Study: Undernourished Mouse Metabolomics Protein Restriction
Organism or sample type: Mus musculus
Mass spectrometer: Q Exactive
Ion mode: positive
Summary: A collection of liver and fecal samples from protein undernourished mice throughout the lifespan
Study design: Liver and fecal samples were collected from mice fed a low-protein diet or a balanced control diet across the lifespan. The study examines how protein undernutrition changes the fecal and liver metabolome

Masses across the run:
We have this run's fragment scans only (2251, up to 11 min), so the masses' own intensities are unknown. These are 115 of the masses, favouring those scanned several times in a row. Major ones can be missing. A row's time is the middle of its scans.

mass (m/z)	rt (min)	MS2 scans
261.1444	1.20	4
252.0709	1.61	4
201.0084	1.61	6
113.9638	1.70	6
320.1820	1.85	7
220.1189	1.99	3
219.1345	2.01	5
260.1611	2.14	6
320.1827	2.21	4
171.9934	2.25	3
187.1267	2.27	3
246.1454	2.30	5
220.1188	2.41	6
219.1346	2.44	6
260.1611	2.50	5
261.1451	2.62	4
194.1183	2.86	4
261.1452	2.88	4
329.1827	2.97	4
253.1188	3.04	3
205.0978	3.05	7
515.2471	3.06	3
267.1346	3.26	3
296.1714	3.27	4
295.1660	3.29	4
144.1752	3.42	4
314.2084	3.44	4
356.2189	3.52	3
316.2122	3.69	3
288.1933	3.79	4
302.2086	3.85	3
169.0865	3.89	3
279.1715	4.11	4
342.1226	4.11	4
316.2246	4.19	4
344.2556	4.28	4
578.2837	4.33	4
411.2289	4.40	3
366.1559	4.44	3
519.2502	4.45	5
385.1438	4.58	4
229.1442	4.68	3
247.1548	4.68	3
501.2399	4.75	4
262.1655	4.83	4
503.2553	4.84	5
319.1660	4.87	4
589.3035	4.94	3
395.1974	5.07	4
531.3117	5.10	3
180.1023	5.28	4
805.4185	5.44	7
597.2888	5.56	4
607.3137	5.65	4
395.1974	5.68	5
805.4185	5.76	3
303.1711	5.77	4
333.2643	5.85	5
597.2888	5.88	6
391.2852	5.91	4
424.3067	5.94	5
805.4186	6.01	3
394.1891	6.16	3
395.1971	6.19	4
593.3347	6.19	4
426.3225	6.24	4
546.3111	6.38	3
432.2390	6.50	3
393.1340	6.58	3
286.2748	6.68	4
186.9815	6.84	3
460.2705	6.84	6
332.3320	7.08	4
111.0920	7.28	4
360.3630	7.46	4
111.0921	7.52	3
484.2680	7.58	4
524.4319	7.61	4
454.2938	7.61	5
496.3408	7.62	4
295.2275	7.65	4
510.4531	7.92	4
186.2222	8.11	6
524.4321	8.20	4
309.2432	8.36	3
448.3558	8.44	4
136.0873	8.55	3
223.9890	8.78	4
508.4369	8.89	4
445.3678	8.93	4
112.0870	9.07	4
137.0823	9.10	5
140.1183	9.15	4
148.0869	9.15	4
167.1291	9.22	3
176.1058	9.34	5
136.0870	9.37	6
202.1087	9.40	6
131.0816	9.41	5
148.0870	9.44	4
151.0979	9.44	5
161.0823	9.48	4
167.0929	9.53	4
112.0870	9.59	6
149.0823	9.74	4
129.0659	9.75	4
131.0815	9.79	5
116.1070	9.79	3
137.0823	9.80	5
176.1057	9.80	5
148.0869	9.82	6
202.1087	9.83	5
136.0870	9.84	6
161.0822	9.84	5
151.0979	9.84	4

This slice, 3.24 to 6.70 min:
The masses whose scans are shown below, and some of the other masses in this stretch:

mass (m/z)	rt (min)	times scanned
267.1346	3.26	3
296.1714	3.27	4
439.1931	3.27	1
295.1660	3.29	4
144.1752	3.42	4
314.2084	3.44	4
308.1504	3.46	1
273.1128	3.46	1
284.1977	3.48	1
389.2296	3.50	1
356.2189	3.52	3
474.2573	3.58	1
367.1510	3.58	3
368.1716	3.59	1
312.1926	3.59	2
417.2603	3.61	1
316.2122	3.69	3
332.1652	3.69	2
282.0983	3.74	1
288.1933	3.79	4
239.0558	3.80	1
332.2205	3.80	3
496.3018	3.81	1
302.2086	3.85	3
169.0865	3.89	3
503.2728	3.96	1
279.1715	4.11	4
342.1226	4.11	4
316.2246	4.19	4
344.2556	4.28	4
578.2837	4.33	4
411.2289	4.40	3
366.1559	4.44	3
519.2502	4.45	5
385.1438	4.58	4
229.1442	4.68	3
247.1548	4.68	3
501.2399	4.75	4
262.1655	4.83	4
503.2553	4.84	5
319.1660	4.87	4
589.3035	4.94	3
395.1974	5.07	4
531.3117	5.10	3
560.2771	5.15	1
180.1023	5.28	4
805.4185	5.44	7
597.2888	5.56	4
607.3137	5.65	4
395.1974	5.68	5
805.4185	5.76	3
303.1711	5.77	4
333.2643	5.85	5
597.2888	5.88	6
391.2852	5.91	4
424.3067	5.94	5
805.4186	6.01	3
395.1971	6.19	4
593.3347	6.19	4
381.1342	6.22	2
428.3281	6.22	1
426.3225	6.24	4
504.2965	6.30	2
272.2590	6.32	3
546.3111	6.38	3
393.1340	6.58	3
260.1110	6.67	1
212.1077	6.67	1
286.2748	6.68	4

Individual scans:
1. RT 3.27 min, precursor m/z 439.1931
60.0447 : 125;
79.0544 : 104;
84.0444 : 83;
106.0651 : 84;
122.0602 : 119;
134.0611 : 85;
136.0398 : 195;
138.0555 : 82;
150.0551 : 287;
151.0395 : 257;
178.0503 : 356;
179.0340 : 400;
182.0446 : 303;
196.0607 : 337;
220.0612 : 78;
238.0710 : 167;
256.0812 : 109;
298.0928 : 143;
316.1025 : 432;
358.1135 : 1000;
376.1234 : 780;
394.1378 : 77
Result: C17H31N2O11+; most likely C17H27NO11 as [M+NH4]+. No structure assigned.
Assigned peaks: 60.0447 C2H6NO+ | 79.0544 C6H7+ | 84.0444 C4H6NO+ | 106.0651 C7H8N+ | 122.0602 C7H8NO+ | 134.0611 C8H8NO+ | 136.0398 C7H6NO2+ | 138.0555 C7H8NO2+ | 150.0551 C8H8NO2+ | 151.0395 C8H7O3+ | 178.0503 C9H8NO3+ | 179.0340 C9H7O4+ | 182.0446 C8H8NO4+ | 196.0607 C9H10NO4+ | 220.0612 C11H10NO4+ | 238.0710 C11H12NO5+ | 358.1135 C15H20NO9+ | 376.1234 C15H22NO10+

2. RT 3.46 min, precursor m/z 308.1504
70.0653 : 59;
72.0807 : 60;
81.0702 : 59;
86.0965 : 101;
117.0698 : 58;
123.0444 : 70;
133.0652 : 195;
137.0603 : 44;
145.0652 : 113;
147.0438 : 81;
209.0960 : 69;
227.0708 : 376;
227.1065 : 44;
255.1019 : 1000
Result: C16H22NO5+; most likely C16H18O5 as [M+NH4]+. No structure assigned.
Assigned peaks: 81.0702 C6H9+ | 117.0698 C9H9+ | 123.0444 C7H7O2+ | 133.0652 C9H9O+ | 137.0603 C8H9O2+ | 145.0652 C10H9O+ | 147.0438 C9H7O2+ | 209.0960 C15H13O+ | 227.0708 C14H11O3+ | 227.1065 C15H15O2+ | 255.1019 C16H15O3+ (loss of 2 H2O + NH3)

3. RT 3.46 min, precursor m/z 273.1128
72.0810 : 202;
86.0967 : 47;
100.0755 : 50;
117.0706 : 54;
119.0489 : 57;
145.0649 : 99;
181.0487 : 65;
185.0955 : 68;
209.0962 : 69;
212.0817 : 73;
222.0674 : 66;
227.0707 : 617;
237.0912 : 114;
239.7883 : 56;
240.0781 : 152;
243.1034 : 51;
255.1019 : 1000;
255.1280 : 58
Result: Elutes with scan 2, and the two masses fit one molecule, C16H18O5, as [M+NH4]+ there and [M+H-H2O]+ here. The ion is then C16H17O4+.
Assigned peaks: 117.0706 C9H9+ | 119.0489 C8H7O+ | 145.0649 C10H9O+ | 185.0955 C13H13O+ (loss of C3H4O3) | 209.0962 C15H13O+ (loss of CH2O2 + H2O) | 227.0707 C14H11O3+ (loss of C2H6O) | 237.0912 C16H13O2+ (loss of 2 H2O) | 240.0781 C15H12O3+• | 255.1019 C16H15O3+ (loss of H2O)

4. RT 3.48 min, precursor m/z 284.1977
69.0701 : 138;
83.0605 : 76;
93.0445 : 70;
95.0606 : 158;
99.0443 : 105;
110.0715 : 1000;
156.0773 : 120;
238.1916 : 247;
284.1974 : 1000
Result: C14H26N3O3+; most likely C14H25N3O3 as [M+H]+. No structure assigned. Class: Carboxylic acids and derivatives.
Assigned peaks: 69.0701 C5H9+ | 83.0605 C4H7N2+ | 93.0445 C5H5N2+ | 95.0606 C5H7N2+ | 99.0443 C5H7O2+ | 110.0715 C5H8N3+ | 156.0773 C6H10N3O2+ | 238.1916 C13H24N3O+ (loss of CH2O2) | 284.1974 C14H26N3O3+ precursor

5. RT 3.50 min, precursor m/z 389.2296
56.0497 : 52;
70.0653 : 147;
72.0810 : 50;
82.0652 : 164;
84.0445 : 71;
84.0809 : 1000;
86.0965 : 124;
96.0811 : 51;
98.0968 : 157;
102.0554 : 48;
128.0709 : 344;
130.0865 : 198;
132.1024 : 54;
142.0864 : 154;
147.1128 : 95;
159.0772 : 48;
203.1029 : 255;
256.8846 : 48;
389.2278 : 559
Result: C18H33N2O7+; most likely C18H32N2O7 as [M+H]+. No structure assigned. Class: Carboxylic acids and derivatives.
Assigned peaks: 56.0497 C3H6N+ | 70.0653 C4H8N+ | 72.0810 C4H10N+ | 82.0652 C5H8N+ | 84.0445 C4H6NO+ | 84.0809 C5H10N+ | 86.0965 C5H12N+ | 96.0811 C6H10N+ | 98.0968 C6H12N+ | 102.0554 C4H8NO2+ | 128.0709 C6H10NO2+ | 130.0865 C6H12NO2+ | 132.1024 C6H14NO2+ | 142.0864 C7H12NO2+ | 147.1128 C6H15N2O2+ | 159.0772 C6H11N2O3+ | 203.1029 C8H15N2O4+ | 389.2278 C18H33N2O7+ precursor

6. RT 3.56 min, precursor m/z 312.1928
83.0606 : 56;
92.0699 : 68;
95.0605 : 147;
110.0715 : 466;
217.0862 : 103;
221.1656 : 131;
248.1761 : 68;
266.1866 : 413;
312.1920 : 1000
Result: C15H26N3O4+; most likely C15H25N3O4 as [M+H]+. No structure assigned. Class: Carboxylic acids and derivatives.
Possible structures for C15H25N3O4 [M+H]+ (probability): CCCCCC1OC(O)CC1n1cnc(CC(N)C(=O)O)c1 0.10 | O=C(CCCCCCCCO)NC(Cc1cnc[nH]1)C(=O)O (in silico) 0.08 | CCCCCCCC(O)C(=O)NC(Cc1cnc[nH]1)C(=O)O (in silico) 0.03 | something else 0.79
Assigned peaks: 83.0606 C4H7N2+ | 92.0699 C3H10NO2+ | 95.0605 C5H7N2+ | 110.0715 C5H8N3+ | 221.1656 C13H21N2O+ (loss of C2H5NO3) | 248.1761 C14H22N3O+ (loss of CH2O2 + H2O) | 266.1866 C14H24N3O2+ (loss of CH2O2) | 312.1920 C15H26N3O4+ precursor

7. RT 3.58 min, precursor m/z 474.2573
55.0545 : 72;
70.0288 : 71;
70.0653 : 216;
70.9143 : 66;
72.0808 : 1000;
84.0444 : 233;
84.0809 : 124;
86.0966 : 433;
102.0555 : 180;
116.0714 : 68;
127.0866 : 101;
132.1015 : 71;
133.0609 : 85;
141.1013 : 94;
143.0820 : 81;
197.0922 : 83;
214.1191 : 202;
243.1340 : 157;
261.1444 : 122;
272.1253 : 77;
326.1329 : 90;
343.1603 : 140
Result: C20H36N5O8+; most likely C20H35N5O8 as [M+H]+. No structure assigned.
Assigned peaks: 55.0545 C4H7+ | 70.0288 C3H4NO+ | 70.0653 C4H8N+ | 72.0808 C4H10N+ | 84.0444 C4H6NO+ | 84.0809 C5H10N+ | 86.0966 C5H12N+ | 102.0555 C4H8NO2+ | 116.0714 C5H10NO2+ | 127.0866 C6H11N2O+ | 132.1015 C6H14NO2+ | 133.0609 C4H9N2O3+ | 143.0820 C6H11N2O2+ | 197.0922 C9H13N2O3+ | 214.1191 C9H16N3O3+ | 243.1340 C11H19N2O4+ | 261.1444 C11H21N2O5+ | 272.1253 C11H18N3O5+ | 343.1603 C14H23N4O6+

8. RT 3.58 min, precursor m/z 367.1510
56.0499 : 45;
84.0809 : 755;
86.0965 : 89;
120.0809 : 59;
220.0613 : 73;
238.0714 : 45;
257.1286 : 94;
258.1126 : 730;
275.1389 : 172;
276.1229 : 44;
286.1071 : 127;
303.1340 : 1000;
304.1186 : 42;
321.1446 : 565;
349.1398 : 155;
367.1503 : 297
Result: C17H23N2O7+; most likely C17H22N2O7 as [M+H]+. No structure assigned.
Assigned peaks: 56.0499 C3H6N+ | 84.0809 C5H10N+ | 86.0965 C5H12N+ | 120.0809 C8H10N+ | 220.0613 C11H10NO4+ | 238.0714 C11H12NO5+ | 257.1286 C15H17N2O2+ | 258.1126 C15H16NO3+ | 275.1389 C15H19N2O3+ (loss of C2H4O4) | 276.1229 C15H18NO4+ (loss of C2H5NO3) | 286.1071 C16H16NO4+ | 303.1340 C16H19N2O4+ (loss of CH2O2 + H2O) | 304.1186 C16H18NO5+ (loss of CH5NO2) | 321.1446 C16H21N2O5+ (loss of CH2O2) | 349.1398 C17H21N2O6+ (loss of H2O) | 367.1503 C17H23N2O7+ precursor

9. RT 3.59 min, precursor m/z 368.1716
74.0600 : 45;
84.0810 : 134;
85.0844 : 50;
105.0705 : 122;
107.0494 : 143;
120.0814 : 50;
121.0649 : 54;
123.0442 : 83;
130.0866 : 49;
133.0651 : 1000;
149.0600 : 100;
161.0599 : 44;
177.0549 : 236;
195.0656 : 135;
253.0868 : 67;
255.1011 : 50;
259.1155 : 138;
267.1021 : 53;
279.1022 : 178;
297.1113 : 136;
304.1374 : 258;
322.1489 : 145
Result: C18H26NO7+; most likely C18H22O7 as [M+NH4]+. No structure assigned.
Possible structures for C18H22O7 [M+NH4]+ (probability): Oc1ccc(C(O)C(O)COCC(O)C(O)c2ccc(O)cc2)cc1 0.21 | OCC(O)C(O)c1ccc(OC(CO)C(O)c2ccccc2)c(O)c1 (in silico) 0.03 | something else 0.76
Assigned peaks: 105.0705 C8H9+ | 107.0494 C7H7O+ | 121.0649 C8H9O+ | 123.0442 C7H7O2+ | 133.0651 C9H9O+ | 149.0600 C9H9O2+ | 161.0599 C10H9O2+ | 177.0549 C10H9O3+ | 195.0656 C10H11O4+ | 253.0868 C16H13O3+ | 255.1011 C16H15O3+ | 267.1021 C17H15O3+ | 279.1022 C18H15O3+ | 297.1113 C18H17O4+

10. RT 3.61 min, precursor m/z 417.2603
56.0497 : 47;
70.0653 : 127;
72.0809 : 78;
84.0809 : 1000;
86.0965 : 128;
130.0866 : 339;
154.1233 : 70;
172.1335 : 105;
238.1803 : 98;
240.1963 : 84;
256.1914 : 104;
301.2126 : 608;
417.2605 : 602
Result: Ranked ion formulas (unconfirmed): C20H37N2O7+, score 0.67. Assuming C20H37N2O7+: fragment formulas: 301.2126 C15H29N2O4+, 256.1914 C14H26NO3+, 240.1963 C14H26NO2+, 238.1803 C14H24NO2+, 172.1335 C9H18NO2+, 154.1233 C9H16NO+, 130.0866 C6H12NO2+, 86.0965 C5H12N+, 84.0809 C5H10N+, 72.0809 C4H10N+, 70.0653 C4H8N+, 56.0497 C3H6N+.

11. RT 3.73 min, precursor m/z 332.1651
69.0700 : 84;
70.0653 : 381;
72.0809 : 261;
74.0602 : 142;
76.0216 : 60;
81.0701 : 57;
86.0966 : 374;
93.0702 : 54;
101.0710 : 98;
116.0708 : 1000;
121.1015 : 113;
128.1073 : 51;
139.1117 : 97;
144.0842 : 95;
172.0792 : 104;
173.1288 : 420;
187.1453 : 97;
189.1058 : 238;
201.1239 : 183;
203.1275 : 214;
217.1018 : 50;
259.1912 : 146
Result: C14H26N3O4S+; most likely C14H25N3O4S as [M+H]+. No structure assigned. Class: Carboxylic acids and derivatives.
Possible structures for C14H25N3O4S [M+H]+ (probability): Cys-Ile-Pro, CCC(C)C(NC(=O)C(N)CS)C(=O)N1CCCC1C(=O)O 0.27 | something else 0.73
Assigned peaks: 69.0700 C5H9+ | 70.0653 C4H8N+ | 72.0809 C4H10N+ | 74.0602 C3H8NO+ | 76.0216 C2H6NS+ | 81.0701 C6H9+ | 86.0966 C5H12N+ | 93.0702 C7H9+ | 101.0710 C4H9N2O+ | 116.0708 C5H10NO2+ | 121.1015 C9H13+ | 128.1073 C7H14NO+ | 139.1117 C9H15O+ | 144.0842 C7H14NS+ | 172.0792 C8H14NOS+ | 173.1288 C8H17N2O2+ | 187.1453 C9H19N2O2+ | 189.1058 C8H17N2OS+ | 201.1239 C9H17N2O3+ | 203.1275 C10H19O4+ | 217.1018 C9H17N2O2S+

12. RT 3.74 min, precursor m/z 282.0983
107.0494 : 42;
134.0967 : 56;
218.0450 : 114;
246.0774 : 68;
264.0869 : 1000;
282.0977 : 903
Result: Ion formula probably C13H16NO6+.
Assigned peaks: 107.0494 C7H7O+ | 134.0967 C9H12N+ | 218.0450 C11H8NO4+ | 246.0774 C13H12NO4+ (loss of 2 H2O) | 264.0869 C13H14NO5+ (loss of H2O) | 282.0977 C13H16NO6+ precursor

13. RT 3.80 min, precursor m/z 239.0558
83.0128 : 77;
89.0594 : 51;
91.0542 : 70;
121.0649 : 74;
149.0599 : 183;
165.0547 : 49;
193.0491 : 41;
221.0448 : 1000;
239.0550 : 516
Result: C11H11O6+; most likely C11H10O6 as [M+H]+. No structure assigned.
Assigned peaks: 83.0128 C4H3O2+ | 91.0542 C7H7+ | 121.0649 C8H9O+ | 149.0599 C9H9O2+ (loss of C2H2O4) | 165.0547 C9H9O3+ (loss of C2H2O3) | 193.0491 C10H9O4+ (loss of CH2O2) | 221.0448 C11H9O5+ (loss of H2O) | 239.0550 C11H11O6+ precursor

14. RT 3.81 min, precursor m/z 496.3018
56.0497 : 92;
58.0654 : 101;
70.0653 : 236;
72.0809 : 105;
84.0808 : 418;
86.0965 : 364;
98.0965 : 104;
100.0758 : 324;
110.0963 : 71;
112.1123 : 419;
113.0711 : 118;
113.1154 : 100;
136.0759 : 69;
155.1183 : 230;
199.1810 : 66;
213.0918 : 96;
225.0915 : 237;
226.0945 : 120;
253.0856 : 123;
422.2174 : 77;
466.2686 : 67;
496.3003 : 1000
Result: Ranked ion formulas (unconfirmed): C25H42N3O7+, score 0.44. Small ions: 155.1183 C8H15N2O+, 136.0759 C8H10NO+, 113.0711 C5H9N2O+, 112.1123 C7H14N+, 110.0963 C7H12N+, 100.0758 C5H10NO+, 98.0965 C6H12N+, 86.0965 C5H12N+, 84.0808 C5H10N+, 72.0809 C4H10N+, 70.0653 C4H8N+, 58.0654 C3H8N+, 56.0497 C3H6N+. Commonly read as 136.0759 (tyrosine immonium), 86.0965 (leucine or isoleucine immonium), 84.0808 (lysine or pipecolate immonium), though other structures fit.

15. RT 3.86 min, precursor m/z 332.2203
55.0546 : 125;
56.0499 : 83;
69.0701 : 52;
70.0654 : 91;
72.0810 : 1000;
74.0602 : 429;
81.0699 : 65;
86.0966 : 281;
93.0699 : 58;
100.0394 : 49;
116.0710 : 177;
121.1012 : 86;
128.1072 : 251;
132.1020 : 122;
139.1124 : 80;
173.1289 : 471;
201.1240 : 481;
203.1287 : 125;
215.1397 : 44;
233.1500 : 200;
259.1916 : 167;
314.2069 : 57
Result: C15H30N3O5+; most likely C15H29N3O5 as [M+H]+. No structure assigned.
Possible structures for C15H29N3O5 [M+H]+ (probability): Thr-Val-Ile, CCC(C)C(NC(=O)C(NC(=O)C(N)C(C)O)C(C)C)C(=O)O 0.21 | Thr-Val-Leu, CC(C)CC(NC(=O)C(NC(=O)C(N)C(C)O)C(C)C)C(=O)O 0.17 | something else 0.62
Assigned peaks: 55.0546 C4H7+ | 56.0499 C3H6N+ | 69.0701 C5H9+ | 70.0654 C4H8N+ | 72.0810 C4H10N+ | 74.0602 C3H8NO+ | 81.0699 C6H9+ | 86.0966 C5H12N+ | 93.0699 C7H9+ | 100.0394 C4H6NO2+ | 116.0710 C5H10NO2+ | 121.1012 C9H13+ | 128.1072 C7H14NO+ | 132.1020 C6H14NO2+ | 139.1124 C9H15O+ | 173.1289 C8H17N2O2+ | 201.1240 C9H17N2O3+ | 215.1397 C10H19N2O3+ | 233.1500 C10H21N2O4+ (loss of C5H9NO) | 259.1916 C14H27O4+ (loss of CH3N3O) | 314.2069 C15H28N3O4+ (loss of H2O)

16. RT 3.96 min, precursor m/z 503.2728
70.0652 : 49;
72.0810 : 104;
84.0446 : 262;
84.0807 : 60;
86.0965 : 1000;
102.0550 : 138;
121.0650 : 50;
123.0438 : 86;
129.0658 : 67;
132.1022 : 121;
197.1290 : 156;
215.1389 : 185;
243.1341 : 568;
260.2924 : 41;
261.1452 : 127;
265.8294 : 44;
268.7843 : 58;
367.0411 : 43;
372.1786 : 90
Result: Tentatively CC(C)CC(N)C(=O)NC(CCC(=O)O)C(=O)NC(CCC(=O)O)C(=O)NC(CC(C)C)C(=O)O or a related isomer (C22H38N4O9, [M+H]+). Class: Polypeptides.
Possible structures for C22H38N4O9 [M+H]+ (probability): CC(C)CC(N)C(=O)NC(CCC(=O)O)C(=O)NC(CCC(=O)O)C(=O)NC(CC(C)C)C(=O)O 0.34 | something else 0.66
Assigned peaks: 70.0652 C4H8N+ | 72.0810 C4H10N+ | 84.0446 C4H6NO+ | 84.0807 C5H10N+ | 86.0965 C5H12N+ | 102.0550 C4H8NO2+ | 121.0650 C8H9O+ | 123.0438 C7H7O2+ | 129.0658 C5H9N2O2+ | 132.1022 C6H14NO2+ | 197.1290 C10H17N2O2+ | 215.1389 C10H19N2O3+ | 243.1341 C11H19N2O4+ | 261.1452 C11H21N2O5+

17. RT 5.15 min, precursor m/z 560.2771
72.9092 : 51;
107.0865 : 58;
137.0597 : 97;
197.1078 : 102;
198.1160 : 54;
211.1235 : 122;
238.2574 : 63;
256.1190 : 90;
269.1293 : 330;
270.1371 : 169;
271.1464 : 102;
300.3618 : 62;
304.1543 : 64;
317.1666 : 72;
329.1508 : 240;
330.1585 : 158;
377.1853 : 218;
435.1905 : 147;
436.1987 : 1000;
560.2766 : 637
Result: Ranked ion formulas (unconfirmed): C32H38N3O6+, score 0.09.

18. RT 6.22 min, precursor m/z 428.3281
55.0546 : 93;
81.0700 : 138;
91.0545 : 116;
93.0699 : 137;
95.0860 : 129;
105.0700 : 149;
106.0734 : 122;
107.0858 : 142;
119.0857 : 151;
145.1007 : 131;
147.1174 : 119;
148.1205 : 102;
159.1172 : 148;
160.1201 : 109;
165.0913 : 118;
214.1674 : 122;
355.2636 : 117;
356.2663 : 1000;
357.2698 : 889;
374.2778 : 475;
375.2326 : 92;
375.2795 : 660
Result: Small ions: 159.1172 C12H15+, 147.1174 C11H15+, 145.1007 C11H13+, 119.0857 C9H11+, 107.0858 C8H11+, 105.0700 C8H9+, 95.0860 C7H11+, 93.0699 C7H9+, 91.0545 C7H7+, 81.0700 C6H9+, 55.0546 C4H7+.

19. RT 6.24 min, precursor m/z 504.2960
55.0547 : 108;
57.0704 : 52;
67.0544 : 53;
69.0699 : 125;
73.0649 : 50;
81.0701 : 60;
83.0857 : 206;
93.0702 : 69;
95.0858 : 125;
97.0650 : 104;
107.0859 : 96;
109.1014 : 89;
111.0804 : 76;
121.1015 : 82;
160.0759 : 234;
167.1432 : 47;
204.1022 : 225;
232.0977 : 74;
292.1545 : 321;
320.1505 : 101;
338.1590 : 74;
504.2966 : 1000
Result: Ranked ion formulas (unconfirmed): C28H42NO7+, score 0.71. Assuming C28H42NO7+: fragments: 338.1590 C17H24NO6+, 320.1505 C17H22NO5+, 292.1545 C16H22NO4+, 232.0977 C13H14NO3+, 204.1022 C12H14NO2+, 167.1432 C11H19O+, 160.0759 C10H10NO+, 121.1015 C9H13+, 111.0804 C7H11O+, 109.1014 C8H13+, 107.0859 C8H11+, 97.0650 C6H9O+, 95.0858 C7H11+, 93.0702 C7H9+, 83.0857 C6H11+, 81.0701 C6H9+, 73.0649 C4H9O+, 69.0699 C5H9+, 67.0544 C5H7+, 57.0704 C4H9+, 55.0547 C4H7+.

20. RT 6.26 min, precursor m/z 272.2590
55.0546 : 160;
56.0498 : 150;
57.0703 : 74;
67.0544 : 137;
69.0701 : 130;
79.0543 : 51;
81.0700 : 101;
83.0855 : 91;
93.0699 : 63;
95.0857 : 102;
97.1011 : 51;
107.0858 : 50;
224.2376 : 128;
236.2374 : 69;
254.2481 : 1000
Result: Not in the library, but it fragments like 2-hydroxypentadecanal oxime (CCCCCCCCCCCCCC(O)C=NO) offset by +14.0157 = +CH2. Formula C16H33NO2, [M+H]+. The link is tentative.
Assigned peaks: 55.0546 C4H7+ | 56.0498 C3H6N+ | 57.0703 C4H9+ | 67.0544 C5H7+ | 69.0701 C5H9+ | 79.0543 C6H7+ | 81.0700 C6H9+ | 83.0855 C6H11+ | 93.0699 C7H9+ | 95.0857 C7H11+ | 97.1011 C7H13+ | 107.0858 C8H11+ | 236.2374 C16H30N+ (loss of 2 H2O) | 254.2481 C16H32NO+ (loss of H2O)

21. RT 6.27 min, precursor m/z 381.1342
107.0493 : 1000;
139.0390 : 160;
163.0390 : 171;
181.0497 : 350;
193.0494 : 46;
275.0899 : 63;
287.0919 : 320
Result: C22H21O6+; most likely C22H20O6 as [M+H]+. No structure assigned. Class: Diarylheptanoids.
Possible structures for C22H20O6 [M+H]+ (probability): O=C(CCc1ccc(O)cc1)c1c(O)cc(O)c(Cc2ccccc2O)c1O (in silico) 0.17 | CC(=O)c1c(O)c(Cc2ccccc2O)c(O)c(Cc2ccccc2O)c1O 0.04 | something else 0.79
Assigned peaks: 107.0493 C7H7O+ | 139.0390 C7H7O3+ | 163.0390 C9H7O3+ | 181.0497 C9H9O4+ | 193.0494 C10H9O4+ | 287.0919 C16H15O5+ (loss of C6H6O)

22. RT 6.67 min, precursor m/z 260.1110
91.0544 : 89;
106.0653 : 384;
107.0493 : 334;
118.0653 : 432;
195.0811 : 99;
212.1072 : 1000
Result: C15H18NOS+; most likely C15H17NOS as [M+H]+. No structure assigned.
Possible structures for C15H17NOS [M+H]+ (probability): CSCc1ccccc1NCc1ccccc1O (in silico) 0.20 | something else 0.80
Assigned peaks: 91.0544 C7H7+ | 106.0653 C7H8N+ | 107.0493 C7H7O+ | 118.0653 C8H8N+ | 195.0811 C14H11O+ | 212.1072 C14H14NO+ (loss of CH4S)

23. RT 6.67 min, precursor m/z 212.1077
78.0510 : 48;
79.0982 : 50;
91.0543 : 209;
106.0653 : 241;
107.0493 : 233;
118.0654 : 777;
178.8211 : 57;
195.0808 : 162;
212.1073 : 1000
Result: Ion formula C14H14NO+; adduct and structure open.
Assigned peaks: 91.0543 C7H7+ | 106.0653 C7H8N+ | 107.0493 C7H7O+ | 118.0654 C8H8N+ (loss of C6H6O) | 195.0808 C14H11O+ (loss of NH3) | 212.1073 C14H14NO+ precursor

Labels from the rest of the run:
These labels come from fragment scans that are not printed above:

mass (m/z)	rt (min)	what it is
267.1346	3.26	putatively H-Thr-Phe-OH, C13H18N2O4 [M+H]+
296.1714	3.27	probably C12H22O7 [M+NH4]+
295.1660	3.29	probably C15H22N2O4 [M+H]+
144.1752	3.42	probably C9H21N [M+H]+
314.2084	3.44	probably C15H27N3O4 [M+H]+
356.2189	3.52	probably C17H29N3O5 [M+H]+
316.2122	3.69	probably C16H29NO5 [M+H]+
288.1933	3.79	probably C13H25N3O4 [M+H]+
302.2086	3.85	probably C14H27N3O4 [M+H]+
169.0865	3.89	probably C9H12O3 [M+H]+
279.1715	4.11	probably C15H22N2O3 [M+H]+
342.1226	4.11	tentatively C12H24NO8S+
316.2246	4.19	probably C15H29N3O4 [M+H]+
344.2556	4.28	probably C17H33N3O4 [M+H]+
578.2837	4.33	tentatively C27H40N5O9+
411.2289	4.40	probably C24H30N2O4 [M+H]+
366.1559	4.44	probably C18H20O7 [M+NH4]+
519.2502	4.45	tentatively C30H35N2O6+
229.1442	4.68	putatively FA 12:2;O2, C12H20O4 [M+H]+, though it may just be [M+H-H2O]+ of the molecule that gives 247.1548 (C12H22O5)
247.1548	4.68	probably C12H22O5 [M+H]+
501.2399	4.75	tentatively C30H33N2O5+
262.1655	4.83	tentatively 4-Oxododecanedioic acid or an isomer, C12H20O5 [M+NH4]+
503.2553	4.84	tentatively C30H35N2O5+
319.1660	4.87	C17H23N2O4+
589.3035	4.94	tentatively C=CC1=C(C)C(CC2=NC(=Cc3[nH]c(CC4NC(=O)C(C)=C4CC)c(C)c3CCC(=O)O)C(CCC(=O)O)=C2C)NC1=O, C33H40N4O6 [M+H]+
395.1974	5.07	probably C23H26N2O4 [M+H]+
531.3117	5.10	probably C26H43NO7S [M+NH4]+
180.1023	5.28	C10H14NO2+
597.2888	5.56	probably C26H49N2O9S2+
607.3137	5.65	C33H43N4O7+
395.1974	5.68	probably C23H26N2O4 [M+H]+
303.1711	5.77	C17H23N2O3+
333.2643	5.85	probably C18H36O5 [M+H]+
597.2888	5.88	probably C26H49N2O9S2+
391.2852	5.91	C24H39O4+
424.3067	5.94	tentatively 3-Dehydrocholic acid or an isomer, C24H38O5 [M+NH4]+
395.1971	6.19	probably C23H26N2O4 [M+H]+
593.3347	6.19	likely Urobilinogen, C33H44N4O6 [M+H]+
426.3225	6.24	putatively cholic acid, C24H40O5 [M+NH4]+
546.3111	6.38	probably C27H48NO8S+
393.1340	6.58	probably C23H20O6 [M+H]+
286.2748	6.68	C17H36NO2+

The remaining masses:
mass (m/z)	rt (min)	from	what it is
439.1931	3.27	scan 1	probably C17H27NO11 [M+NH4]+
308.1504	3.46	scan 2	probably C16H18O5 [M+NH4]+
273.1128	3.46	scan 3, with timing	probably [M+H-H2O]+ of the molecule that gives 308.1504 (C16H18O5)
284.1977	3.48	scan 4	probably C14H25N3O3 [M+H]+
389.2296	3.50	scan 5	probably C18H32N2O7 [M+H]+
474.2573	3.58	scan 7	probably C20H35N5O8 [M+H]+
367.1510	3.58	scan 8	probably C17H22N2O7 [M+H]+
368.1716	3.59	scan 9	probably C18H22O7 [M+NH4]+
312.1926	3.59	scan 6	probably C15H25N3O4 [M+H]+
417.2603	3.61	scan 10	unassigned
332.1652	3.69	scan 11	probably C14H25N3O4S [M+H]+
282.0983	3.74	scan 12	tentatively C13H16NO6+
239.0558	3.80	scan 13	probably C11H10O6 [M+H]+
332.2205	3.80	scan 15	probably C15H29N3O5 [M+H]+
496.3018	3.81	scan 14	unassigned
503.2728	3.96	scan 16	tentatively CC(C)CC(N)C(=O)NC(CCC(=O)O)C(=O)NC(CCC(=O)O)C(=O)NC(CC(C)C)C(=O)O or an isomer, C22H38N4O9 [M+H]+
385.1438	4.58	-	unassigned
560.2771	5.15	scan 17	unassigned
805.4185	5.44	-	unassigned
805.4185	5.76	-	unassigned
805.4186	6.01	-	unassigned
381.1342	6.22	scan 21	probably C22H20O6 [M+H]+
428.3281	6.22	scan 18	unassigned
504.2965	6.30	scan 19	unassigned
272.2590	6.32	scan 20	probably C16H33NO2 [M+H]+
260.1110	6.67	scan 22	probably C15H17NOS [M+H]+
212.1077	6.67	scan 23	C14H14NO+

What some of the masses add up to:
- At 3.46 min, 2 masses probably come from one molecule, C16H18O5: 308.1504 [M+NH4]+ and 273.1128 [M+H-H2O]+.